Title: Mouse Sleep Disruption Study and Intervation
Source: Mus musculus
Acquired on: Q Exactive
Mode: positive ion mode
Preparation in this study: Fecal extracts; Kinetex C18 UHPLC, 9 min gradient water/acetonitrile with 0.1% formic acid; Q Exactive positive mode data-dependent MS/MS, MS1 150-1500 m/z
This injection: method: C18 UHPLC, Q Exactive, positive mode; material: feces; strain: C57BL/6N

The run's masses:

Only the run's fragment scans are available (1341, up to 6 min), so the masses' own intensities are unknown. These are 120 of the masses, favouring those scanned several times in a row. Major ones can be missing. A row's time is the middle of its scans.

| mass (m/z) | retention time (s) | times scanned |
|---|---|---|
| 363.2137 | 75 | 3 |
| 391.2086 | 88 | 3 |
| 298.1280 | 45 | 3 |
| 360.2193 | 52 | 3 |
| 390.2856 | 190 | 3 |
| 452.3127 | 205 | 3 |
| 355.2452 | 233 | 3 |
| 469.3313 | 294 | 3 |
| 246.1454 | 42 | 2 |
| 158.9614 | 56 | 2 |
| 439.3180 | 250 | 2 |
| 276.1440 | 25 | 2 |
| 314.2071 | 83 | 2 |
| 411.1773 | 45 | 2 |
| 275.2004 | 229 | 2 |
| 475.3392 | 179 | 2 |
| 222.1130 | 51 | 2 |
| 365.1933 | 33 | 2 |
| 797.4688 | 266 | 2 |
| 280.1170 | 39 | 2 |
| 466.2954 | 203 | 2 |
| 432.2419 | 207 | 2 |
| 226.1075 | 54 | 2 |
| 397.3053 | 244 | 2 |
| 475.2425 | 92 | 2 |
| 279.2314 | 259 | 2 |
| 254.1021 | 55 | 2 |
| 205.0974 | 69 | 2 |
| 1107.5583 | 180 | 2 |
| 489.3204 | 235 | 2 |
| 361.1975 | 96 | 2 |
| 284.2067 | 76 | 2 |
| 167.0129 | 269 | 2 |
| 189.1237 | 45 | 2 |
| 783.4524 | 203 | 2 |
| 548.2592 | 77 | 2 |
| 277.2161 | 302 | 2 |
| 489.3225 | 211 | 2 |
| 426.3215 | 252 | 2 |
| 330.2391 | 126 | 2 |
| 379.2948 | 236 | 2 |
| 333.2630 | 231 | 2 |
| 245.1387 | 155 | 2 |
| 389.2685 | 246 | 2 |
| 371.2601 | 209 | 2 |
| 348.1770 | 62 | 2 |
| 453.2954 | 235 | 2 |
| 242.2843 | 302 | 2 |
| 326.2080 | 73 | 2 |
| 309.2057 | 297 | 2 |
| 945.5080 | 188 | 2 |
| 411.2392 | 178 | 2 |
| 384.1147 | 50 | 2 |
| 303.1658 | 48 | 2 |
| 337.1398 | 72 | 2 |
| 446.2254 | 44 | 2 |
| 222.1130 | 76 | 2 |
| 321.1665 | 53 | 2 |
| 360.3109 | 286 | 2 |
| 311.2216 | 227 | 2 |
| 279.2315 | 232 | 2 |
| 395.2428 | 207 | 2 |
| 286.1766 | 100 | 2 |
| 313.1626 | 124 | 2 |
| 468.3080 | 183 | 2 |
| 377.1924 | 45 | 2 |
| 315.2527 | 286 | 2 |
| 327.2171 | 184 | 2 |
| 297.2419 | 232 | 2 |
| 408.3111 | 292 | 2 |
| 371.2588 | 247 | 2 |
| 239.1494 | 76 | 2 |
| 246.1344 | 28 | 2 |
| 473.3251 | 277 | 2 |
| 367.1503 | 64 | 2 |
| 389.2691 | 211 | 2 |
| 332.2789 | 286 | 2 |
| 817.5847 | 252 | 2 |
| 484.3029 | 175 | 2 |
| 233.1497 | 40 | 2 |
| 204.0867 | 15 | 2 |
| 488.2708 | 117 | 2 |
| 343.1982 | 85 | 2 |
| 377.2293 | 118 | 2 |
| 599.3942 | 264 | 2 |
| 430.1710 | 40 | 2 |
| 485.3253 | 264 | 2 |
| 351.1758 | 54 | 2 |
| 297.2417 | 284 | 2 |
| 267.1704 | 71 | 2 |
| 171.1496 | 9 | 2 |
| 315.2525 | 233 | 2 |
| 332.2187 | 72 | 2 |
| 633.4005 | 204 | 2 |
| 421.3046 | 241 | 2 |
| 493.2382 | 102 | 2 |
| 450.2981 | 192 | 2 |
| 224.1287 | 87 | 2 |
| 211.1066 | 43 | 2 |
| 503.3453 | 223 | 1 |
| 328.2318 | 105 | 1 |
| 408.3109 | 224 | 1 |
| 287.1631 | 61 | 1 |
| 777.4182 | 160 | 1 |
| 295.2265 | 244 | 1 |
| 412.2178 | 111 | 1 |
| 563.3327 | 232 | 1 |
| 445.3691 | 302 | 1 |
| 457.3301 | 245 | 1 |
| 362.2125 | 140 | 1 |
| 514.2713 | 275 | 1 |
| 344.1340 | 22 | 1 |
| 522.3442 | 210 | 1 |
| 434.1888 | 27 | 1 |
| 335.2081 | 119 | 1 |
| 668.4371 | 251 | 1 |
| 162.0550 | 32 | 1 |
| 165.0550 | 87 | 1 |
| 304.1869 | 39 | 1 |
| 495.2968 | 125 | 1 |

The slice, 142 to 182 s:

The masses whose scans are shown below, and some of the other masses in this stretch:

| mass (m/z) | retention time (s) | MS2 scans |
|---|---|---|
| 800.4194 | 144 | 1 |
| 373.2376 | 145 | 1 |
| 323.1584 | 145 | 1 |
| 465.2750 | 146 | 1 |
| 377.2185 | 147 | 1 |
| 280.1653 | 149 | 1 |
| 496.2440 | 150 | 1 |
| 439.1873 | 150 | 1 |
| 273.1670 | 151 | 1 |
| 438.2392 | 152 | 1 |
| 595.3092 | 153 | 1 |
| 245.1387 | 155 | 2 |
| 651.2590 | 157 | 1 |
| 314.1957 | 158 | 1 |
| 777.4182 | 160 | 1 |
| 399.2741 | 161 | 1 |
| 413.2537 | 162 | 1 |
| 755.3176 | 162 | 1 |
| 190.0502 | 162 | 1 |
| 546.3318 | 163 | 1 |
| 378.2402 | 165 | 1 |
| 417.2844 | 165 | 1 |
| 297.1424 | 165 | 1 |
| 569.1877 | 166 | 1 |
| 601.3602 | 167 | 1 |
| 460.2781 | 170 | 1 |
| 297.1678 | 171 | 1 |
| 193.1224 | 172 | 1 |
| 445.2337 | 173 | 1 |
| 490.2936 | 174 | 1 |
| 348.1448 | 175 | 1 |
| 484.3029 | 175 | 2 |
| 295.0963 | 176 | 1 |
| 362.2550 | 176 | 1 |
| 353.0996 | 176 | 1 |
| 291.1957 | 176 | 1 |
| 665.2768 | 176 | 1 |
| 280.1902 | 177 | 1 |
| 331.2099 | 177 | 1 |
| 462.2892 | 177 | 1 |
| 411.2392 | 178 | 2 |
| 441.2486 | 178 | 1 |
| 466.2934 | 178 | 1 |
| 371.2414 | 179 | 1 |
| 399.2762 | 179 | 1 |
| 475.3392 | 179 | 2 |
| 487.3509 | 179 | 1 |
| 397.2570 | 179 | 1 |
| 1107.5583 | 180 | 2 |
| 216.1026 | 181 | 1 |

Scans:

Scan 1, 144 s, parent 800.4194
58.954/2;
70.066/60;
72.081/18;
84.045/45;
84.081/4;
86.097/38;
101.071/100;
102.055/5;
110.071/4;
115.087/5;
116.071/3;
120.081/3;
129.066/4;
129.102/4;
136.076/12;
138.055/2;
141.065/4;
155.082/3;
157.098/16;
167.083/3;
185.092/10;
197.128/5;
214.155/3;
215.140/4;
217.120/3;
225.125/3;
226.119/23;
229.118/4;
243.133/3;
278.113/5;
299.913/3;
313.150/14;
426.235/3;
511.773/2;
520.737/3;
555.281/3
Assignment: Ion formula probably C34H58N9O13+.
Peak assignments:
70.066 = C4H8N+
72.081 = C4H10N+
84.045 = C4H6NO+
84.081 = C5H10N+
86.097 = C5H12N+
101.071 = C4H9N2O+
102.055 = C4H8NO2+
110.071 = C5H8N3+
115.087 = C5H11N2O+
136.076 = C8H10NO+
157.098 = C7H13N2O2+
185.092 = C8H13N2O3+
197.128 = C10H17N2O2+
226.119 = C10H16N3O3+

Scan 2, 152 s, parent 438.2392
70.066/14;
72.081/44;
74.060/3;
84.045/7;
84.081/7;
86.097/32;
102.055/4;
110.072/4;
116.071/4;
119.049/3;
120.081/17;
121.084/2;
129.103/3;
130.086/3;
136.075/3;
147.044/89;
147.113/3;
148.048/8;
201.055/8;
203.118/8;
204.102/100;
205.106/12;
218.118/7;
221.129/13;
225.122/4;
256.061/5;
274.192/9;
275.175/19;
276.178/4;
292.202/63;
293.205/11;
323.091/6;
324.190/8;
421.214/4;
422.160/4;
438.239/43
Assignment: Level 3: C25H31N3O4 | [M+H]+ | Dicoumaroyl Spermidine or isomer | O=C(C=Cc1ccc(O)cc1)NCCCCNCCCNC(=O)C=Cc1ccc(O)cc1. Compound class: Benzenoids / Benzene and substituted derivatives.
Peak assignments:
72.081 = C4H10N+
119.049 = C8H7O+
147.044 = C9H7O2+
203.118 = C12H15N2O+
204.102 = C12H14NO2+
221.129 = C12H17N2O2+
274.192 = C16H24N3O+
275.175 = C16H23N2O2+
292.202 = C16H26N3O2+
438.239 = C25H32N3O4+ precursor

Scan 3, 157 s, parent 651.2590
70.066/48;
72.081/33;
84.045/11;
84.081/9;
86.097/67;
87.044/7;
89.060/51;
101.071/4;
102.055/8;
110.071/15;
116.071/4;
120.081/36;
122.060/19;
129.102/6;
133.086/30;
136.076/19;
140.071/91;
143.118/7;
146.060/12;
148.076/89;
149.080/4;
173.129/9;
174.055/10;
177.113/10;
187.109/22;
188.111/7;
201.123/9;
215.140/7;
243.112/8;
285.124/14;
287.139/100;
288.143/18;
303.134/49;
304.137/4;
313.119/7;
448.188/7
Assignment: Fragments with one fitting formula: 120.081 C8H10N+, 102.055 C4H8NO2+, 89.060 C4H9O2+, 87.044 C4H7O2+, 86.097 C5H12N+, 84.081 C5H10N+, 84.045 C4H6NO+, 72.081 C4H10N+, 70.066 C4H8N+. Commonly read as 120.081 (phenylalanine immonium), 89.060 (polyethylene glycol unit), 86.097 (leucine or isoleucine immonium), though other structures fit.

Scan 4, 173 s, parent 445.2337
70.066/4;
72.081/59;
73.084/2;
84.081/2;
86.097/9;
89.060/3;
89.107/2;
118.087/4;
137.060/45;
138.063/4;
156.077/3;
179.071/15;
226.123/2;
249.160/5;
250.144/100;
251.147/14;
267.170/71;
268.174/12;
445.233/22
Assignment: [M+H]+ of C24H32N2O6; best candidate, uncertain: JBIR-94, COc1cc(CCC(=O)NCCCCNC(=O)CCc2ccc(O)c(OC)c2)ccc1O. Likely class: Phenols.
Chance of each structure for C24H32N2O6 [M+H]+:
69% JBIR-94, COc1cc(CCC(=O)NCCCCNC(=O)CCc2ccc(O)c(OC)c2)ccc1O
31% other
Peak assignments:
70.066 = C4H8N+
72.081 = C4H10N+
86.097 = C5H12N+
118.087 = C5H12NO2+
137.060 = C8H9O2+
179.071 = C10H11O3+
249.160 = C14H21N2O2+
250.144 = C14H20NO3+
267.170 = C14H23N2O3+
445.233 = C24H33N2O6+ precursor

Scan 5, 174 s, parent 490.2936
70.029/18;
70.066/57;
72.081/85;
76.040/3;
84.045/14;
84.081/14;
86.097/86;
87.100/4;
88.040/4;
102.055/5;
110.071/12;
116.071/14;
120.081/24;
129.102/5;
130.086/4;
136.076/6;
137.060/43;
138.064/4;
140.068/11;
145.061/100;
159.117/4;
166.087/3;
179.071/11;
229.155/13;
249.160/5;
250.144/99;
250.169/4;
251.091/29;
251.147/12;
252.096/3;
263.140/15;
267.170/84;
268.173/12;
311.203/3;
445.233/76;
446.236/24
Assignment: Fragments with one fitting formula: 120.081 C8H10N+, 116.071 C5H10NO2+, 86.097 C5H12N+, 84.081 C5H10N+, 84.045 C4H6NO+, 72.081 C4H10N+, 70.066 C4H8N+, 70.029 C3H4NO+. Commonly read as 120.081 (phenylalanine immonium), 86.097 (leucine or isoleucine immonium), 70.066 (proline immonium), though other structures fit.

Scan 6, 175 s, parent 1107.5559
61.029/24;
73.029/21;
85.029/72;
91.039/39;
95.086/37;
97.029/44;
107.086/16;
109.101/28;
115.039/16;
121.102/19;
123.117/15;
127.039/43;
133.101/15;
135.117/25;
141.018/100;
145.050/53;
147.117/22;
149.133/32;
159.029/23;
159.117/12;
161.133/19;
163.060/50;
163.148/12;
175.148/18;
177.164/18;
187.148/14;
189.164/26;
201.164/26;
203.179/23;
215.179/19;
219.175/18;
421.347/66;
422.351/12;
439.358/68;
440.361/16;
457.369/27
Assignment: Fragments with one fitting formula: 163.148 C12H19+, 161.133 C12H17+, 159.117 C12H15+, 149.133 C11H17+, 147.117 C11H15+, 135.117 C10H15+, 133.101 C10H13+, 123.117 C9H15+, 121.102 C9H13+, 115.039 C5H7O3+, 109.101 C8H13+, 107.086 C8H11+, 95.086 C7H11+, 91.039 C3H7O3+, 85.029 C4H5O2+, 73.029 C3H5O2+, 61.029 C2H5O2+.

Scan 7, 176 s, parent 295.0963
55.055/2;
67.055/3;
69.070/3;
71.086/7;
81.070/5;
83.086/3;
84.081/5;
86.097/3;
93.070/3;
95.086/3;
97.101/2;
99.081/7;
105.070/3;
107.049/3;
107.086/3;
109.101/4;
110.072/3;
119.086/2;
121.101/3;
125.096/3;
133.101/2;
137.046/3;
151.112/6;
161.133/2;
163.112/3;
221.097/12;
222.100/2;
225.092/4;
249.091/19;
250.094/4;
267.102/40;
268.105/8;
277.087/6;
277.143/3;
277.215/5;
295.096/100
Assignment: Precursor loses H2O to 277.087, CO to 267.102, CH2O2 to 249.091, C2H2O3 to 221.097. Fragments with one fitting formula: 133.101 C10H13+, 121.101 C9H13+, 119.086 C9H11+, 109.101 C8H13+, 107.086 C8H11+, 105.070 C8H9+, 97.101 C7H13+, 95.086 C7H11+, 93.070 C7H9+, 86.097 C5H12N+, 84.081 C5H10N+, 83.086 C6H11+, 81.070 C6H9+, 71.086 C5H11+, 69.070 C5H9+, 67.055 C5H7+, 55.055 C4H7+. Candidate ion formulas, none certain: C10H19N2O6S+ 0.15.

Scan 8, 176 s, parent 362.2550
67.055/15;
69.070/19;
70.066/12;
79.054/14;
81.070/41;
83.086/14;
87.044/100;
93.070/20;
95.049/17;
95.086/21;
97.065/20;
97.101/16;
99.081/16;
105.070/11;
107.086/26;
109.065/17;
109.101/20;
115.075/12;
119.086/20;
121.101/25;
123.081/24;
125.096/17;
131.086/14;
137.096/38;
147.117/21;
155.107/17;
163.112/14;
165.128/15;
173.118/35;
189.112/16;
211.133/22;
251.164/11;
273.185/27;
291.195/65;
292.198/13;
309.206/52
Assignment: C18H36NO6+; most likely C18H32O6 as [M+NH4]+. No structure assigned.
Chance of each structure for C18H32O6 [M+NH4]+:
13% delta14-10-PhytoF, CCC(O)C=CC1OC(C(O)CCCCCCCC(=O)O)CC1O
9% delta14-9-PhytoF, CCC(O)C=CC(O)C1CC(O)C(CCCCCCCC(=O)O)O1
4% delta10-13-PhytoF, CCC1OC(C(O)C=CC(O)CCCCCCCC(=O)O)CC1O
4% FA 18:2+4O, CCC(O)C1CC(O)C(C=CC(O)CCCCCCCC(=O)O)O1
70% other
Peak assignments:
67.055 = C5H7+
69.070 = C5H9+
79.054 = C6H7+
81.070 = C6H9+
83.086 = C6H11+
87.044 = C4H7O2+
93.070 = C7H9+
95.049 = C6H7O+
95.086 = C7H11+
97.065 = C6H9O+
97.101 = C7H13+
99.081 = C6H11O+
105.070 = C8H9+
107.086 = C8H11+
109.065 = C7H9O+
109.101 = C8H13+
115.075 = C6H11O2+
119.086 = C9H11+
121.101 = C9H13+
123.081 = C8H11O+
125.096 = C8H13O+
131.086 = C10H11+
137.096 = C9H13O+
147.117 = C11H15+
155.107 = C9H15O2+
163.112 = C11H15O+
165.128 = C11H17O+
173.118 = C9H17O3+
189.112 = C9H17O4+
251.164 = C15H23O3+
273.185 = C18H25O2+
291.195 = C18H27O3+
309.206 = C18H29O4+ loss of 2 H2O + NH3

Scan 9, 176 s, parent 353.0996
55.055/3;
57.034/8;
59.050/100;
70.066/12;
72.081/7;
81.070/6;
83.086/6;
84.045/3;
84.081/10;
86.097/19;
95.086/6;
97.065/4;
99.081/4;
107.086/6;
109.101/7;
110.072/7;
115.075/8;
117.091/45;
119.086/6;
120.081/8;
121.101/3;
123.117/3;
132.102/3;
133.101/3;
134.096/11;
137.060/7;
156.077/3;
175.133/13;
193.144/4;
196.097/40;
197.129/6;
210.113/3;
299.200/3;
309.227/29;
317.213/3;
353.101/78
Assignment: Fragments with one fitting formula: 134.096 C9H12N+, 120.081 C8H10N+, 119.086 C9H11+, 109.101 C8H13+, 107.086 C8H11+, 95.086 C7H11+, 86.097 C5H12N+, 84.081 C5H10N+, 83.086 C6H11+, 81.070 C6H9+, 72.081 C4H10N+, 70.066 C4H8N+, 59.050 C3H7O+, 57.034 C3H5O+. Commonly read as 86.097 (leucine or isoleucine immonium), though other structures fit. Candidate ion formulas, none certain: C16H21N2O3S2+ 0.25.

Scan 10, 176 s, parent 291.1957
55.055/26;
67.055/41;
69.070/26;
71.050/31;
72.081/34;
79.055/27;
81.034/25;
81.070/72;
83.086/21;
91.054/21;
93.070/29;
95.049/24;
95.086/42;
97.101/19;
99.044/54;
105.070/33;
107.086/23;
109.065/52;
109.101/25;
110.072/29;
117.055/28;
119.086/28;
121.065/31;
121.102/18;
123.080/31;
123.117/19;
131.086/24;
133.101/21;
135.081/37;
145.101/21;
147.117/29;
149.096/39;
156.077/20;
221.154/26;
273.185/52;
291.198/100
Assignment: Precursor loses H2O to 273.185. Fragments with one fitting formula: 147.117 C11H15+, 145.101 C11H13+, 133.101 C10H13+, 131.086 C10H11+, 123.117 C9H15+, 121.102 C9H13+, 119.086 C9H11+, 117.055 C5H9O3+, 109.101 C8H13+, 107.086 C8H11+, 105.070 C8H9+, 97.101 C7H13+, 95.086 C7H11+, 93.070 C7H9+, 91.054 C7H7+, 83.086 C6H11+, 81.070 C6H9+, 79.055 C6H7+, 72.081 C4H10N+, 69.070 C5H9+, 67.055 C5H7+, 55.055 C4H7+. Commonly read as 91.054 (benzyl or tropylium), though other structures fit.

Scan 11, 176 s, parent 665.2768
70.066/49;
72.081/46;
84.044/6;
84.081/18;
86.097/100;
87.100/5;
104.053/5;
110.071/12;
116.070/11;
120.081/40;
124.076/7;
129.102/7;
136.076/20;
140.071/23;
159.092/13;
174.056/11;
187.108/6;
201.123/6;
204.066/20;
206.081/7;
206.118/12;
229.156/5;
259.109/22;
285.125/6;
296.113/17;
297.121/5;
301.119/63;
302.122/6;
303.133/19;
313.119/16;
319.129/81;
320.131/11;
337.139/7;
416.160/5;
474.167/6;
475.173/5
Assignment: Ion formula probably C34H41N4O10+.
Peak assignments:
70.066 = C4H8N+
72.081 = C4H10N+
84.044 = C4H6NO+
84.081 = C5H10N+
86.097 = C5H12N+
110.071 = C5H8N3+
116.070 = C5H10NO2+
120.081 = C8H10N+
124.076 = C7H10NO+
129.102 = C6H13N2O+
136.076 = C8H10NO+
140.071 = C7H10NO2+
159.092 = C10H11N2+
174.056 = C10H8NO2+
187.108 = C8H15N2O3+
201.123 = C9H17N2O3+
204.066 = C11H10NO3+
206.081 = C11H12NO3+
206.118 = C12H16NO2+
229.156 = C11H21N2O3+
259.109 = C14H15N2O3+
285.125 = C16H17N2O3+
296.113 = C14H18NO6+
301.119 = C16H17N2O4+
303.133 = C16H19N2O4+
313.119 = C17H17N2O4+
319.129 = C16H19N2O5+
337.139 = C16H21N2O6+
416.160 = C24H22N3O4+
474.167 = C26H24N3O6+

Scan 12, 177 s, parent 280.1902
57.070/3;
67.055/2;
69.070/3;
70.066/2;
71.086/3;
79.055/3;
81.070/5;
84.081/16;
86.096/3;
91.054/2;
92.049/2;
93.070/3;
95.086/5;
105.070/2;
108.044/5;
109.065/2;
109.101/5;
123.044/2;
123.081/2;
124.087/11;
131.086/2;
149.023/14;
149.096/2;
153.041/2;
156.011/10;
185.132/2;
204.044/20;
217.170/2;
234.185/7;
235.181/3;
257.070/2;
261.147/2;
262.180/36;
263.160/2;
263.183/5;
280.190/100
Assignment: C16H26NO3+; most likely C16H25NO3 as [M+H]+. No structure assigned.
Chance of each structure for C16H25NO3 [M+H]+:
9% Pyreudione E, CCCCCCCC(O)=C1C(=O)C2CCCCN2C1=O
4% 11-(5-formyl-1H-pyrrol-2-yl)undecanoic acid, O=Cc1ccc(CCCCCCCCCCC(=O)O)[nH]1
87% other
Peak assignments:
57.070 = C4H9+
67.055 = C5H7+
69.070 = C5H9+
70.066 = C4H8N+
71.086 = C5H11+
79.055 = C6H7+
81.070 = C6H9+
84.081 = C5H10N+
86.096 = C5H12N+
91.054 = C7H7+
92.049 = C6H6N+
93.070 = C7H9+
95.086 = C7H11+
105.070 = C8H9+
108.044 = C6H6NO+
109.065 = C7H9O+
109.101 = C8H13+
123.044 = C7H7O2+
123.081 = C8H11O+
131.086 = C10H11+
149.023 = C8H5O3+
149.096 = C10H13O+
185.132 = C14H17+
234.185 = C15H24NO+ loss of CH2O2
262.180 = C16H24NO2+ loss of H2O
280.190 = C16H26NO3+ precursor

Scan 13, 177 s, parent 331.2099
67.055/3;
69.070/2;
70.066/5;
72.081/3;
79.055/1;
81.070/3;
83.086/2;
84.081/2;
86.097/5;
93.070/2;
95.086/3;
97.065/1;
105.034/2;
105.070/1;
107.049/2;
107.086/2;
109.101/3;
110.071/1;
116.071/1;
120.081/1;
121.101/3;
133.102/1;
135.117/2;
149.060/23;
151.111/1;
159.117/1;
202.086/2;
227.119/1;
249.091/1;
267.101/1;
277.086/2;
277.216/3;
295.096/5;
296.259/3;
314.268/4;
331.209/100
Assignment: Ion formula probably C13H27N6O4+. The call may need more than this one scan.
Peak assignments:
67.055 = C5H7+
69.070 = C5H9+
70.066 = C4H8N+
72.081 = C4H10N+
81.070 = C6H9+
83.086 = C6H11+
84.081 = C5H10N+
86.097 = C5H12N+
93.070 = C7H9+
95.086 = C7H11+
97.065 = C6H9O+
105.034 = C7H5O+
105.070 = C8H9+
107.049 = C7H7O+
107.086 = C8H11+
109.101 = C8H13+
121.101 = C9H13+
149.060 = C9H9O2+
331.209 = C13H27N6O4+ precursor

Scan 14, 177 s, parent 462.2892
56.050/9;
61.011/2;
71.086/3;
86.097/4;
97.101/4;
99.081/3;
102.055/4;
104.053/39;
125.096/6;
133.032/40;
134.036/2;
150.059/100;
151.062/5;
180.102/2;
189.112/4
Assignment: Ion formula probably C23H44NO6S+.
Peak assignments:
56.050 = C3H6N+
97.101 = C7H13+
102.055 = C4H8NO2+
104.053 = C4H10NS+
125.096 = C8H13O+
133.032 = C5H9O2S+
150.059 = C5H12NO2S+

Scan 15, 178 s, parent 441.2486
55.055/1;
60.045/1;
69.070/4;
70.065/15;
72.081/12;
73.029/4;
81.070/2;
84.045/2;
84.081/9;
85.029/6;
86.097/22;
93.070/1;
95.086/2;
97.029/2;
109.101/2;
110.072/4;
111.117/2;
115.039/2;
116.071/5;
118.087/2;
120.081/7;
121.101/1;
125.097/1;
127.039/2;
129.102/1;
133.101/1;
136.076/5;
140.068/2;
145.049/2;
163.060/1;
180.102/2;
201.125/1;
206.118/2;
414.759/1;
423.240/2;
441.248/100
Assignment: Ion formula probably C24H33N4O4+. A better scan would help confirm this.
Peak assignments:
55.055 = C4H7+
60.045 = C2H6NO+
69.070 = C5H9+
70.065 = C4H8N+
72.081 = C4H10N+
73.029 = C3H5O2+
81.070 = C6H9+
84.045 = C4H6NO+
84.081 = C5H10N+
85.029 = C4H5O2+
86.097 = C5H12N+
93.070 = C7H9+
95.086 = C7H11+
97.029 = C5H5O2+
109.101 = C8H13+
110.072 = C5H8N3+
111.117 = C8H15+
115.039 = C5H7O3+
116.071 = C5H10NO2+
118.087 = C5H12NO2+
120.081 = C8H10N+
121.101 = C9H13+
125.097 = C8H13O+
127.039 = C6H7O3+
129.102 = C6H13N2O+
133.101 = C10H13+
136.076 = C8H10NO+
145.049 = C6H9O4+
180.102 = C10H14NO2+
201.125 = C9H17N2O3+
206.118 = C12H16NO2+
423.240 = C24H31N4O3+ loss of H2O
441.248 = C24H33N4O4+ precursor

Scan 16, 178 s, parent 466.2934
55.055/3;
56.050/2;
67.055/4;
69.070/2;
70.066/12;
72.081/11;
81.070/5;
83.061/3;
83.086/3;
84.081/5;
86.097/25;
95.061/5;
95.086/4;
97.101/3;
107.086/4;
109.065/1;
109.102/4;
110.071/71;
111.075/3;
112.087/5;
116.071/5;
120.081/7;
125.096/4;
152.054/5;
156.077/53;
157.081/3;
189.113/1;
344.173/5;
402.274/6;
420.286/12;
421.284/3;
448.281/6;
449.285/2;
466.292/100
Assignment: Ion formula probably C24H40N3O6+.
Peak assignments:
67.055 = C5H7+
70.066 = C4H8N+
72.081 = C4H10N+
81.070 = C6H9+
83.086 = C6H11+
84.081 = C5H10N+
86.097 = C5H12N+
95.061 = C5H7N2+
95.086 = C7H11+
107.086 = C8H11+
109.102 = C8H13+
110.071 = C5H8N3+
112.087 = C5H10N3+
116.071 = C5H10NO2+
120.081 = C8H10N+
125.096 = C8H13O+
152.054 = C4H10NO5+
156.077 = C6H10N3O2+
402.274 = C23H36N3O3+ loss of CH2O2 + H2O
420.286 = C23H38N3O4+ loss of CH2O2
448.281 = C24H38N3O5+ loss of H2O
466.292 = C24H40N3O6+ precursor

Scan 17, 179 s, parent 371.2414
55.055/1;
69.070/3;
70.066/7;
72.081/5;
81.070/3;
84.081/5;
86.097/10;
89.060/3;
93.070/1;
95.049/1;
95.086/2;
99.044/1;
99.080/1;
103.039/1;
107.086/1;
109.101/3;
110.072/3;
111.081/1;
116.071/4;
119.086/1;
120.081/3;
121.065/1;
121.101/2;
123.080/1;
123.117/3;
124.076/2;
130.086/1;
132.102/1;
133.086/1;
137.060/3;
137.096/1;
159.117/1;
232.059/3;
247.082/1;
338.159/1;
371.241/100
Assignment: Fragments with one fitting formula: 159.117 C12H15+, 123.117 C9H15+, 121.101 C9H13+, 120.081 C8H10N+, 119.086 C9H11+, 116.071 C5H10NO2+, 109.101 C8H13+, 107.086 C8H11+, 103.039 C4H7O3+, 95.086 C7H11+, 93.070 C7H9+, 89.060 C4H9O2+, 86.097 C5H12N+, 84.081 C5H10N+, 81.070 C6H9+, 72.081 C4H10N+, 70.066 C4H8N+, 69.070 C5H9+, 55.055 C4H7+. Commonly read as 120.081 (phenylalanine immonium), 89.060 (polyethylene glycol unit), 86.097 (leucine or isoleucine immonium), though other structures fit.

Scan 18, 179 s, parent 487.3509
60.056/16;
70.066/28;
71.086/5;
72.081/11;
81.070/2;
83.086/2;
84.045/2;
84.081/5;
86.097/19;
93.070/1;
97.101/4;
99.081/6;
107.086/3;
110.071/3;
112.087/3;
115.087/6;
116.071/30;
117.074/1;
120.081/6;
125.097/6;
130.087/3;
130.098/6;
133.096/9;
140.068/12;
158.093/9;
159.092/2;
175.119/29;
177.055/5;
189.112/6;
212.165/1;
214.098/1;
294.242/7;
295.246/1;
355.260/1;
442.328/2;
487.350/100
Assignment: Likely 1,3-diaminopropane-CA, CC(CCC(=O)NCCCN)C1CCC2C3C(O)CC4CC(O)CCC4(C)C3CC(O)C12C or a close isomer (C27H48N2O4, [M+Na]+). Likely class: Steroids and steroid derivatives. This ion alone may not settle the call.
Peak assignments:
70.066 = C4H8N+
71.086 = C5H11+
72.081 = C4H10N+
81.070 = C6H9+
83.086 = C6H11+
84.045 = C4H6NO+
84.081 = C5H10N+
86.097 = C5H12N+
93.070 = C7H9+
97.101 = C7H13+
99.081 = C6H11O+
107.086 = C8H11+
115.087 = C5H11N2O+
116.071 = C5H10NO2+
120.081 = C8H10N+
125.097 = C8H13O+
130.087 = C6H12NO2+
133.096 = C5H13N2O2+
140.068 = C5H11NNaO2+
159.092 = C10H11N2+
177.055 = C10H9O3+
189.112 = C9H17O4+
212.165 = C12H22NO2+
442.328 = C26H45NNaO3+ loss of CH3NO
487.350 = C27H48N2NaO4+ precursor

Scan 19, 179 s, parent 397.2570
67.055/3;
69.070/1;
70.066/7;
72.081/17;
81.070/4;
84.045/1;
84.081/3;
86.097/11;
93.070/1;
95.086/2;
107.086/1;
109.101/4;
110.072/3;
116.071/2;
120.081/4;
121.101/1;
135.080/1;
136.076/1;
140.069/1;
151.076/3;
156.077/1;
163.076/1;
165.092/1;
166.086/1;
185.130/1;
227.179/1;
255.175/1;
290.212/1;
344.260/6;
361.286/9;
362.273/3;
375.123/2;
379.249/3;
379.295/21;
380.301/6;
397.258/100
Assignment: Ion formula probably C18H33N6O4+. The call may need more than this one scan.
Peak assignments:
67.055 = C5H7+
70.066 = C4H8N+
72.081 = C4H10N+
81.070 = C6H9+
84.045 = C4H6NO+
84.081 = C5H10N+
86.097 = C5H12N+
93.070 = C7H9+
95.086 = C7H11+
107.086 = C8H11+
109.101 = C8H13+
110.072 = C5H8N3+
116.071 = C5H10NO2+
120.081 = C8H10N+
121.101 = C9H13+
135.080 = C9H11O+
151.076 = C9H11O2+
156.077 = C6H10N3O2+
163.076 = C10H11O2+
165.092 = C10H13O2+
166.086 = C9H12NO2+
397.258 = C18H33N6O4+ precursor

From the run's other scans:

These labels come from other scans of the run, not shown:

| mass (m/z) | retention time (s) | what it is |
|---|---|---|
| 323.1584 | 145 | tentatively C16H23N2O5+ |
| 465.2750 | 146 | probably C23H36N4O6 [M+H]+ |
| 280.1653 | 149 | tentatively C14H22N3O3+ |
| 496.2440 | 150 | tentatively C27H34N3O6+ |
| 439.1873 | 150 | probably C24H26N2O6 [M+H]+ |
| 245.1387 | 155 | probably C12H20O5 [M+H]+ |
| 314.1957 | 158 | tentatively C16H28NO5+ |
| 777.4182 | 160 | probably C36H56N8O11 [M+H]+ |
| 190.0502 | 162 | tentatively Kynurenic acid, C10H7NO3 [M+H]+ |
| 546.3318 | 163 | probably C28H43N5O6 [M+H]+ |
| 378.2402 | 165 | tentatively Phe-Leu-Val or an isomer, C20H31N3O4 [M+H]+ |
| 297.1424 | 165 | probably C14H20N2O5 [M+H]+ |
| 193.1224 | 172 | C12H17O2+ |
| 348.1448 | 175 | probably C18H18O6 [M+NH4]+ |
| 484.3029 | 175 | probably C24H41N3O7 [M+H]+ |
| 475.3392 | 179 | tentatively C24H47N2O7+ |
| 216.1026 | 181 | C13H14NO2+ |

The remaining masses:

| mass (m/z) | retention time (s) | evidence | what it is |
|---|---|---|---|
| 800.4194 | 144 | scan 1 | tentatively C34H58N9O13+ |
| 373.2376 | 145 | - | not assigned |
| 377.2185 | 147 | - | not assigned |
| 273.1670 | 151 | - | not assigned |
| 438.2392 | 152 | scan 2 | tentatively Dicoumaroyl Spermidine or an isomer, C25H31N3O4 [M+H]+ |
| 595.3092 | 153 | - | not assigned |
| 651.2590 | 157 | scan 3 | not assigned |
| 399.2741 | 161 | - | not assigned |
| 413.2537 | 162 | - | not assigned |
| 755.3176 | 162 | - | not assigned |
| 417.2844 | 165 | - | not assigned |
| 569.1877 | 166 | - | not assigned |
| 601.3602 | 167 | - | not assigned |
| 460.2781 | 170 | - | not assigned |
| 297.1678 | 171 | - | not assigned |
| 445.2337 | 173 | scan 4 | tentatively JBIR-94, C24H32N2O6 [M+H]+ |
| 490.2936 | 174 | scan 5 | not assigned |
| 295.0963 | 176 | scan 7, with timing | probably [M+H-2H2O]+ of the molecule that gives 348.1448 (C18H18O6) |
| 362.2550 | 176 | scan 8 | probably C18H32O6 [M+NH4]+ |
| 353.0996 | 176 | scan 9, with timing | probably [M+Na]+ of the molecule that gives 348.1448 (C18H18O6) |
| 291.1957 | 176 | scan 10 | not assigned |
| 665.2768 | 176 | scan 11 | tentatively C34H41N4O10+ |
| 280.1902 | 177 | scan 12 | probably C16H25NO3 [M+H]+ |
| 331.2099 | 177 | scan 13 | tentatively C13H27N6O4+ |
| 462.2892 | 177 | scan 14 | tentatively C23H44NO6S+ |
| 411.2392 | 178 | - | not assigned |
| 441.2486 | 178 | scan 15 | tentatively C24H33N4O4+ |
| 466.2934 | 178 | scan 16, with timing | probably [M+H-H2O]+ of the molecule that gives 484.3029 (C24H41N3O7) |
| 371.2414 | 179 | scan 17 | not assigned |
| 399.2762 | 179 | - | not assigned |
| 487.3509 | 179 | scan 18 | likely 1,3-diaminopropane-CA or an isomer, C27H48N2O4 [M+Na]+ |
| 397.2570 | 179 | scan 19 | tentatively C18H33N6O4+ |
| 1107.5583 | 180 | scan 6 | not assigned |

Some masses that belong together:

- At 175 s, 3 masses probably come from one molecule, C18H18O6: 348.1448 [M+NH4]+, 353.0996 [M+Na]+ and 295.0963 [M+H-2H2O]+.
- At 175 s, 2 masses probably come from one molecule, C24H41N3O7: 484.3029 [M+H]+ and 466.2934 [M+H-H2O]+.